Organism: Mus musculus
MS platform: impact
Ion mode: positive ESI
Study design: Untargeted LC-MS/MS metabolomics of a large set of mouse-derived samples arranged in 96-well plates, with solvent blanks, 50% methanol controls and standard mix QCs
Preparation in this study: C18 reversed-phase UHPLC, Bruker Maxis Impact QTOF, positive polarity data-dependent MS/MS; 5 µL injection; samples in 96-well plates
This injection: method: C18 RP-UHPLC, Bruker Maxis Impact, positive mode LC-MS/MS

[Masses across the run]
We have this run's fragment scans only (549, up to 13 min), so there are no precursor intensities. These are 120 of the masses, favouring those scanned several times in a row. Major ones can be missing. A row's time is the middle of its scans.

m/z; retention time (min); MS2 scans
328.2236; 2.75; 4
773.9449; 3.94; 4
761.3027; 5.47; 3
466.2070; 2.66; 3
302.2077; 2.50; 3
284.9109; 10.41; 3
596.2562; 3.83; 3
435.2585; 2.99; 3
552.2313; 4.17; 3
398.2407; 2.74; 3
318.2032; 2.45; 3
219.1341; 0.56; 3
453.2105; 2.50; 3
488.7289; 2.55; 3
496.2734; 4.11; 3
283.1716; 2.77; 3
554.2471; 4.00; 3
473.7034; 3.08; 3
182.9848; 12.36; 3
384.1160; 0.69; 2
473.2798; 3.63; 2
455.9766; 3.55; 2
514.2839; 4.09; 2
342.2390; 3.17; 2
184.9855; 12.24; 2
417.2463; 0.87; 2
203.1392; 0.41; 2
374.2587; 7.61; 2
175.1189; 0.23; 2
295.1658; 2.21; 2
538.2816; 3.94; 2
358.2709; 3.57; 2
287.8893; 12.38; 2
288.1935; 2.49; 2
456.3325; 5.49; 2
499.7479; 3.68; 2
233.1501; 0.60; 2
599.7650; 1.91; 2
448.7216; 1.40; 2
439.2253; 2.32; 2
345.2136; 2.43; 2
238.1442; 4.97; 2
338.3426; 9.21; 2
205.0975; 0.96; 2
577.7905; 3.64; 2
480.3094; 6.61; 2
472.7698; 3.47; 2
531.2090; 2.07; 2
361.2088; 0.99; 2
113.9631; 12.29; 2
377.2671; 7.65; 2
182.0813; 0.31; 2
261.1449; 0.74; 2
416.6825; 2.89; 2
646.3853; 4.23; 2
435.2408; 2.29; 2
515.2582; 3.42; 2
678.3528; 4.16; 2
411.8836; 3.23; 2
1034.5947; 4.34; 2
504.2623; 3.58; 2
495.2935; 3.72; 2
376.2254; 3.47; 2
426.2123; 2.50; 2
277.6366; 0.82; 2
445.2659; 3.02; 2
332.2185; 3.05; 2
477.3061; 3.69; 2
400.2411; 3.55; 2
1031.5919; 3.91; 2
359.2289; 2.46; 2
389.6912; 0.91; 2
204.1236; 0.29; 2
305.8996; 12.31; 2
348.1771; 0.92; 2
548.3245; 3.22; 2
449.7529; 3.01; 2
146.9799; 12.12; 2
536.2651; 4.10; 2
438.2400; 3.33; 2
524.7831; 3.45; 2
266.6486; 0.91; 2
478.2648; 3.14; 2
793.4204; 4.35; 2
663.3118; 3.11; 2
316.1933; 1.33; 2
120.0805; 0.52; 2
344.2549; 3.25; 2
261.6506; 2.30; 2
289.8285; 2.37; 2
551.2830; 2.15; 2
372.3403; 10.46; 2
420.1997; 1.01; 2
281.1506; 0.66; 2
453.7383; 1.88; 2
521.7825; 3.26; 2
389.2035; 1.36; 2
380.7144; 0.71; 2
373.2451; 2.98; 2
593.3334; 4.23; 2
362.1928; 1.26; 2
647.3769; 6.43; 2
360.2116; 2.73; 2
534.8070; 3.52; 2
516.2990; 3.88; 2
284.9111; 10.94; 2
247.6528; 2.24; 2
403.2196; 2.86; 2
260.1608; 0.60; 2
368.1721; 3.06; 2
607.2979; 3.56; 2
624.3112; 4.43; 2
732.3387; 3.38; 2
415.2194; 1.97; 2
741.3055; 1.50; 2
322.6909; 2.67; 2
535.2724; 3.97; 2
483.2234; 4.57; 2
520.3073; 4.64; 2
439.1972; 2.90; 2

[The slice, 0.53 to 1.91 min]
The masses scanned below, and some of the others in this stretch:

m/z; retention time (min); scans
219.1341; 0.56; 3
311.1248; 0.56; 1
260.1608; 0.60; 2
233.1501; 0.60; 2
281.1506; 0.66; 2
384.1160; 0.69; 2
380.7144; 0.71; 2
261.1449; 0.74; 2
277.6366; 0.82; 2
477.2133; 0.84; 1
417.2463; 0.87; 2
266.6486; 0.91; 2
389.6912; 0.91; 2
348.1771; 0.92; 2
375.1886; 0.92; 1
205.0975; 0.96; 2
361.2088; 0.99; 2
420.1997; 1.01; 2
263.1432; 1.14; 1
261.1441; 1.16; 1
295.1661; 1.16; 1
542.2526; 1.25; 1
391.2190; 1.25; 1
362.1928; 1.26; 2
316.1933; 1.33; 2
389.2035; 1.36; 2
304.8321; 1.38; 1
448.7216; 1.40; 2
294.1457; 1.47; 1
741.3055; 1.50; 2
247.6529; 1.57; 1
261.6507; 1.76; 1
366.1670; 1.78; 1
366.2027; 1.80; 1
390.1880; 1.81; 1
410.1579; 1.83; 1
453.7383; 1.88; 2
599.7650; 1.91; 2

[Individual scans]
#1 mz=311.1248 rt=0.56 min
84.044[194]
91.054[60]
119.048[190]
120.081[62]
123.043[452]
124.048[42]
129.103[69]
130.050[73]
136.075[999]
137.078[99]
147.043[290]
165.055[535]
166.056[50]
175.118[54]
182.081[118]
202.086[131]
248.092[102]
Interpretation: Likely Glutamyltyrosine, NC(CCC(=O)NC(Cc1ccc(O)cc1)C(=O)O)C(=O)O (C14H18N2O6, [M+H]+). Estimated probability 0.87. Class: Carboxylic acids and derivatives.
Structure candidates for C14H18N2O6 [M+H]+, most likely first: Glutamyltyrosine, NC(CCC(=O)NC(Cc1ccc(O)cc1)C(=O)O)C(=O)O, p=0.87 | not listed, p=0.13
Peak formulas, by exact mass: 84.044 = C4H6NO+ | 91.054 = C7H7+ benzyl/tropylium | 119.048 = C8H7O+ | 123.043 = C7H7O2+ | 130.050 = C5H8NO3+ | 136.075 = C8H10NO+ tyrosine immonium | 147.043 = C9H7O2+ | 165.055 = C9H9O3+ | 182.081 = C9H12NO3+ | 202.086 = C12H12NO2+ | 248.092 = C13H14NO4+ (CH5NO2 lost)

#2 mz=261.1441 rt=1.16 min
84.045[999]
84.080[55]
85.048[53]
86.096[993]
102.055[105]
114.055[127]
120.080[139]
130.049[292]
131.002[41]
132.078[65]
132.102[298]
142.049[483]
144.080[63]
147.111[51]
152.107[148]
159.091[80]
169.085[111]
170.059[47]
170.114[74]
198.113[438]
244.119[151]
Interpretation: [M+H]+ of C11H20N2O5; probably gamma-Glutamylleucine, CC(C)CC(NC(=O)CCC(N)C(=O)O)C(=O)O or a near isomer. Estimated probability 0.89.
Structure candidates for C11H20N2O5 [M+H]+, most likely first: gamma-Glutamylleucine, CC(C)CC(NC(=O)CCC(N)C(=O)O)C(=O)O, p=0.47 | gamma-Glu-Ile, CCC(C)C(NC(=O)CCC(N)C(=O)O)C(=O)O, p=0.05 | CC(C)CC(NC(CCC(N)=O)C(=O)O)C(=O)O, p=0.04 | Glu-Leu, CC(C)CC(NC(=O)C(N)CCC(=O)O)C(=O)O, p=0.03 | not listed, p=0.41
Peak formulas, by exact mass: 84.045 = C4H6NO+ | 84.080 = C5H10N+ | 86.096 = C5H12N+ | 102.055 = C4H8NO2+ | 114.055 = C5H8NO2+ | 130.049 = C5H8NO3+ | 132.102 = C6H14NO2+ | 142.049 = C6H8NO3+ | 144.080 = C10H10N+ | 152.107 = C9H14NO+ | 159.091 = C10H11N2+ | 169.085 = C9H13O3+ (C2H8N2O2 lost) | 198.113 = C10H16NO3+ (CH5NO2 lost)

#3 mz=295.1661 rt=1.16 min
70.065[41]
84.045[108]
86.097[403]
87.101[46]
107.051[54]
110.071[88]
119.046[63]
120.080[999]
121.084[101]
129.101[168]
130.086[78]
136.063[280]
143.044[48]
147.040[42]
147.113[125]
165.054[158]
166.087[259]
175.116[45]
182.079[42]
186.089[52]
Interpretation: C15H23N2O4+; most likely C15H22N2O4 as [M+H]+. No structure assigned. Estimated probability 0.78.
Structure candidates for C15H22N2O4 [M+H]+, most likely first: H-Leu-Tyr-OH, CC(C)CC(N)C(=O)NC(Cc1ccc(O)cc1)C(=O)O, p=0.12 | Ile-Tyr, CCC(C)C(N)C(=O)NC(Cc1ccc(O)cc1)C(=O)O, p=0.03 | not listed, p=0.85
Peak formulas, by exact mass: 70.065 = C4H8N+ | 84.045 = C4H6NO+ | 86.097 = C5H12N+ | 130.086 = C6H12NO2+ | 136.063 = C7H8N2O+• | 147.040 = C4H7N2O4+ | 147.113 = C6H15N2O2+ | 165.054 = C9H9O3+ | 166.087 = C9H12NO2+

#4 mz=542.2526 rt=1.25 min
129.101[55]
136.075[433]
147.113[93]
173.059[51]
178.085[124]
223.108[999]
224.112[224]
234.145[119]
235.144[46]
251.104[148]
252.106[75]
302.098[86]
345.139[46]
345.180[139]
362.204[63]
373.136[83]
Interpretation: Low-mass fragments fit 147.113 C6H15N2O2+, 136.075 C8H10NO+.

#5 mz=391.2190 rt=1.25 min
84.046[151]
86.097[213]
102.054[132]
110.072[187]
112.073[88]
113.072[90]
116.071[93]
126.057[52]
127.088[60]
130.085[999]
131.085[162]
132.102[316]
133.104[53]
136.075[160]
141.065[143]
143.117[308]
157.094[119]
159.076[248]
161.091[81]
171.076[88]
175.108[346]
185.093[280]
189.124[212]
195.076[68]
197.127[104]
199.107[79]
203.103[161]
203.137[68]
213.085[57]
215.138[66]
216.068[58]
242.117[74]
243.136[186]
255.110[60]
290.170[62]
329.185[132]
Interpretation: Ion formula probably C16H31N4O7+. Estimated probability 0.66.
Structure candidates for C16H30N4O7 [M+H]+, most likely first: CC(C)CC(NC(=O)CNC(=O)C(NC(=O)C(N)C(C)O)C(C)O)C(=O)O (in silico), p=0.08 | CCC(C)C(NC(=O)CNC(=O)C(NC(=O)C(N)C(C)O)C(C)O)C(=O)O (in silico), p=0.05 | not listed, p=0.87
Peak formulas, by exact mass: 86.097 = C5H12N+ | 102.054 = C4H8NO2+ | 110.072 = C5H8N3+ | 113.072 = C5H9N2O+ | 116.071 = C5H10NO2+ | 130.085 = C6H12NO2+ | 131.085 = C10H11+ | 132.102 = C6H14NO2+ | 136.075 = C8H10NO+ | 141.065 = C6H9N2O2+ | 143.117 = C7H15N2O+ | 159.076 = C6H11N2O3+ | 171.076 = C7H11N2O3+ | 175.108 = C7H15N2O3+ | 185.093 = C8H13N2O3+ | 189.124 = C8H17N2O3+ | 195.076 = C9H11N2O3+ | 197.127 = C10H17N2O2+ | 199.107 = C9H15N2O3+ | 203.103 = C8H15N2O4+ | 215.138 = C10H19N2O3+ | 242.117 = C15H16NO2+ | 243.136 = C14H17N3O+• | 290.170 = C12H24N3O5+

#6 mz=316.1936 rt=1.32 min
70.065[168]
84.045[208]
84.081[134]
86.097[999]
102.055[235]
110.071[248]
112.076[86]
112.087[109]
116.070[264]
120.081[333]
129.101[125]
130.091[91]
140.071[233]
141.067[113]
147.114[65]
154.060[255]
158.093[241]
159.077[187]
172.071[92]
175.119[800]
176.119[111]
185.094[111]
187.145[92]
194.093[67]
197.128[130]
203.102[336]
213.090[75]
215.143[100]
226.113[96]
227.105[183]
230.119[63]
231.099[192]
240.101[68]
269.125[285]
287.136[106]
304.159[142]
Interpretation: Low-mass fragments fit 116.070 C5H10NO2+, 112.087 C5H10N3+, 112.076 C6H10NO+, 110.071 C5H8N3+, 102.055 C4H8NO2+, 86.097 C5H12N+, 84.081 C5H10N+, 70.065 C4H8N+.

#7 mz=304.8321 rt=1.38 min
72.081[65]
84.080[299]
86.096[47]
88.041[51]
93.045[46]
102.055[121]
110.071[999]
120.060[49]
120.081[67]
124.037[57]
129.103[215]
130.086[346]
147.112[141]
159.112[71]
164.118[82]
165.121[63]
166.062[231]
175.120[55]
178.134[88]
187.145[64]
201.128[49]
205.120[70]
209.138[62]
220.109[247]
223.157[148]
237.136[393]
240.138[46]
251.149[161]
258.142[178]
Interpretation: Low-mass fragments fit 102.055 C4H8NO2+, 84.080 C5H10N+, 72.081 C4H10N+.

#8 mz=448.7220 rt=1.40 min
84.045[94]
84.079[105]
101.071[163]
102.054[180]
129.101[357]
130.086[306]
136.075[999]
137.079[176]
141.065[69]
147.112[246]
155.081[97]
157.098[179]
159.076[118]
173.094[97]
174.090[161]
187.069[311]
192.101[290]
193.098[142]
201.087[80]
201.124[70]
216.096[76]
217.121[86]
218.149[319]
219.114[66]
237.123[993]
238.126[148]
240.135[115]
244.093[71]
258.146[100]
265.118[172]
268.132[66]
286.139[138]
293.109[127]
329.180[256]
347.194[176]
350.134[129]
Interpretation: Low-mass fragments fit 159.076 C6H11N2O3+, 155.081 C7H11N2O2+, 130.086 C6H12NO2+, 101.071 C4H9N2O+.

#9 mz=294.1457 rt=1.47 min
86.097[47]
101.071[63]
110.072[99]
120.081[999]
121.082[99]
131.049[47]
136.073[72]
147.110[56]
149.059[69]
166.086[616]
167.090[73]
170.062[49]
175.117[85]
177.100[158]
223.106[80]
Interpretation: [M+H]+ of C14H19N3O4; probably Ala-Gly-Phe, CC(N)C(=O)NCC(=O)NC(Cc1ccccc1)C(=O)O or a near isomer. Estimated probability 0.73. Class: Polypeptides.
Peak formulas, by exact mass: 86.097 = C5H12N+ | 101.071 = C4H9N2O+ | 110.072 = C5H8N3+ | 131.049 = C9H7O+ | 149.059 = C9H9O2+ | 166.086 = C9H12NO2+

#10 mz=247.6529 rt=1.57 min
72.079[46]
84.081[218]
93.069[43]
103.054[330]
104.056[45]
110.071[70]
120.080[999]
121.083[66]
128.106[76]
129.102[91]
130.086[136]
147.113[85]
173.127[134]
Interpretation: Unknown.

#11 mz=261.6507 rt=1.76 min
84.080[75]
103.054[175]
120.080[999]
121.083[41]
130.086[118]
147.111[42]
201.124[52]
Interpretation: Unassigned.

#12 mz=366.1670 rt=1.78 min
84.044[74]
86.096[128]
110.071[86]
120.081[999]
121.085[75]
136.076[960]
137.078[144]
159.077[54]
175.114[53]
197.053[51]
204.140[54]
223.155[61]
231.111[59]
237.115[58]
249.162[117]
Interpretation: Ion formula probably C17H24N3O6+. Estimated probability 0.59.
Peak formulas, by exact mass: 84.044 = C4H6NO+ | 86.096 = C5H12N+ | 110.071 = C5H8N3+ | 136.076 = C8H10NO+ | 159.077 = C6H11N2O3+

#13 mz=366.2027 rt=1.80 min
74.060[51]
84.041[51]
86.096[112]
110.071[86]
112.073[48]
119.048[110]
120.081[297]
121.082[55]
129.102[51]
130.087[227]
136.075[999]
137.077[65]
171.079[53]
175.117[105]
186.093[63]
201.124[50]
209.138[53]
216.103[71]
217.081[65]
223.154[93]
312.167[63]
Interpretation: [M+H]+ of C18H27N3O5; a weak lead is Tyr-Leu-Ala, CC(C)CC(NC(=O)C(N)Cc1ccc(O)cc1)C(=O)NC(C)C(=O)O or something close to it. Estimated probability 0.51.
Peak formulas, by exact mass: 74.060 = C3H8NO+ | 86.096 = C5H12N+ | 110.071 = C5H8N3+ | 119.048 = C8H7O+ | 130.087 = C6H12NO2+ | 136.075 = C8H10NO+ | 209.138 = C9H21O5+ | 217.081 = C8H13N2O5+ | 223.154 = C10H23O5+

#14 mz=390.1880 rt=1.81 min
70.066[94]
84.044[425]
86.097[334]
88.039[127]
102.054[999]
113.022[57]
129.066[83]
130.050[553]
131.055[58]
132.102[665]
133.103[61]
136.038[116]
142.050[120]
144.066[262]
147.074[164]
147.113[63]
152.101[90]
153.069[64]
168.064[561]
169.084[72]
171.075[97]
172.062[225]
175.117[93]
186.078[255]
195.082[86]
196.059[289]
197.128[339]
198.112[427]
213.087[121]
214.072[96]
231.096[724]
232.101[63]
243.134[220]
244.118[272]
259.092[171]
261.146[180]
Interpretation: C16H28N3O8+; most likely C16H27N3O8 as [M+H]+. No structure assigned. Estimated probability 0.73.
Peak formulas, by exact mass: 84.044 = C4H6NO+ | 88.039 = C3H6NO2+ | 102.054 = C4H8NO2+ | 129.066 = C5H9N2O2+ | 130.050 = C5H8NO3+ | 132.102 = C6H14NO2+ | 136.038 = C7H6NO2+ | 142.050 = C6H8NO3+ | 144.066 = C6H10NO3+ | 147.113 = C6H15N2O2+ | 153.069 = C12H9+ | 168.064 = C8H10NO3+ | 186.078 = C11H10N2O+• | 197.128 = C10H17N2O2+ | 198.112 = C10H16NO3+ | 213.087 = C9H13N2O4+ | 231.096 = C9H15N2O5+ | 243.134 = C11H19N2O4+ | 244.118 = C11H18NO5+ | 259.092 = C10H15N2O6+

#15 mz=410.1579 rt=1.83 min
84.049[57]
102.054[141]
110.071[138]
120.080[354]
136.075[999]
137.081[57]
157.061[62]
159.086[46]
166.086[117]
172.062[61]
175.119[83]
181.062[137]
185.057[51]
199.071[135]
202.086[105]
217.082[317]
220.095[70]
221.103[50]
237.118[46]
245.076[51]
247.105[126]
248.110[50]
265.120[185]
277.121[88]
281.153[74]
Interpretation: [M+H]+ of C18H23N3O8; a weak lead is Asp-Glu-Phe, NC(CC(=O)O)C(=O)NC(CCC(=O)O)C(=O)NC(Cc1ccccc1)C(=O)O or something close to it. This scan alone may not settle the call. Estimated probability 0.53.
Peak formulas, by exact mass: 102.054 = C4H8NO2+ | 110.071 = C5H8N3+ | 136.075 = C8H10NO+ | 157.061 = C6H9N2O3+ | 166.086 = C9H12NO2+ | 199.071 = C8H11N2O4+ | 202.086 = C12H12NO2+ | 217.082 = C8H13N2O5+ | 245.076 = C9H13N2O6+ | 265.120 = C16H15N3O+•

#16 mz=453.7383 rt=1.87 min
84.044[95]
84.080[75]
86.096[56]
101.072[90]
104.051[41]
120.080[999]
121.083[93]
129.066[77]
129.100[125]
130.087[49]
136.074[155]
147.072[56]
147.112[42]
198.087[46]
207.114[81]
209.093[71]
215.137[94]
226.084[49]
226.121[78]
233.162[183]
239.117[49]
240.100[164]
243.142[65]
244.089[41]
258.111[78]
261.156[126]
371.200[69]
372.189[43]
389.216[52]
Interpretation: Low-mass fragments fit 129.066 C5H9N2O2+, 86.096 C5H12N+, 84.044 C4H6NO+.

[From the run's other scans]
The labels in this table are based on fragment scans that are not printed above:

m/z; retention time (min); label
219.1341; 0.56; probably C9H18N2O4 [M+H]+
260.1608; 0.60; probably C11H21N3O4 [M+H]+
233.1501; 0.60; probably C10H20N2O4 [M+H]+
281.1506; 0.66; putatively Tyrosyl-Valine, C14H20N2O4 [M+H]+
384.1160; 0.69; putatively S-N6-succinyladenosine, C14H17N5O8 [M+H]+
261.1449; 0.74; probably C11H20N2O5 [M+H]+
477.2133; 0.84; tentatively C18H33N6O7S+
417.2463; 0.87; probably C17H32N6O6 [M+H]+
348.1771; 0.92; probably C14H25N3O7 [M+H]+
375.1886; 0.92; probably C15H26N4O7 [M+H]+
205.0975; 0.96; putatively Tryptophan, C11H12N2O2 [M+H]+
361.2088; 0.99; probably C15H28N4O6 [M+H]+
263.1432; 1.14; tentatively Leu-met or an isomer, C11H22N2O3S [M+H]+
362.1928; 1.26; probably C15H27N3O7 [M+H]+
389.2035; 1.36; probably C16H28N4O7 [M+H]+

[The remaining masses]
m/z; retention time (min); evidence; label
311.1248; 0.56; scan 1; likely Glutamyltyrosine, C14H18N2O6 [M+H]+
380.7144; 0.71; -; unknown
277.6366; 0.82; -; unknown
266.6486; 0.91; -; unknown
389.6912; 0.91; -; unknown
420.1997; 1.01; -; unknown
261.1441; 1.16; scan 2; likely gamma-Glutamylleucine or an isomer, C11H20N2O5 [M+H]+
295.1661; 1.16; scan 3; probably C15H22N2O4 [M+H]+
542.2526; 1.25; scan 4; unknown
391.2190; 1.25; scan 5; tentatively C16H31N4O7+
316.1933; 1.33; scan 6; unknown
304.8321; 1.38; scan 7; unknown
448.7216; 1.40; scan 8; unknown
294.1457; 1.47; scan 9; likely Ala-Gly-Phe or an isomer, C14H19N3O4 [M+H]+
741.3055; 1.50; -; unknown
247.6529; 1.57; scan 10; unknown
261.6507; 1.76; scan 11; unknown
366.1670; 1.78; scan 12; tentatively C17H24N3O6+
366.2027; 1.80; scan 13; tentatively Tyr-Leu-Ala or an isomer, C18H27N3O5 [M+H]+
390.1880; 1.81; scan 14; probably C16H27N3O8 [M+H]+
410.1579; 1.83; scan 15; tentatively Asp-Glu-Phe or an isomer, C18H23N3O8 [M+H]+
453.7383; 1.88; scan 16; unknown
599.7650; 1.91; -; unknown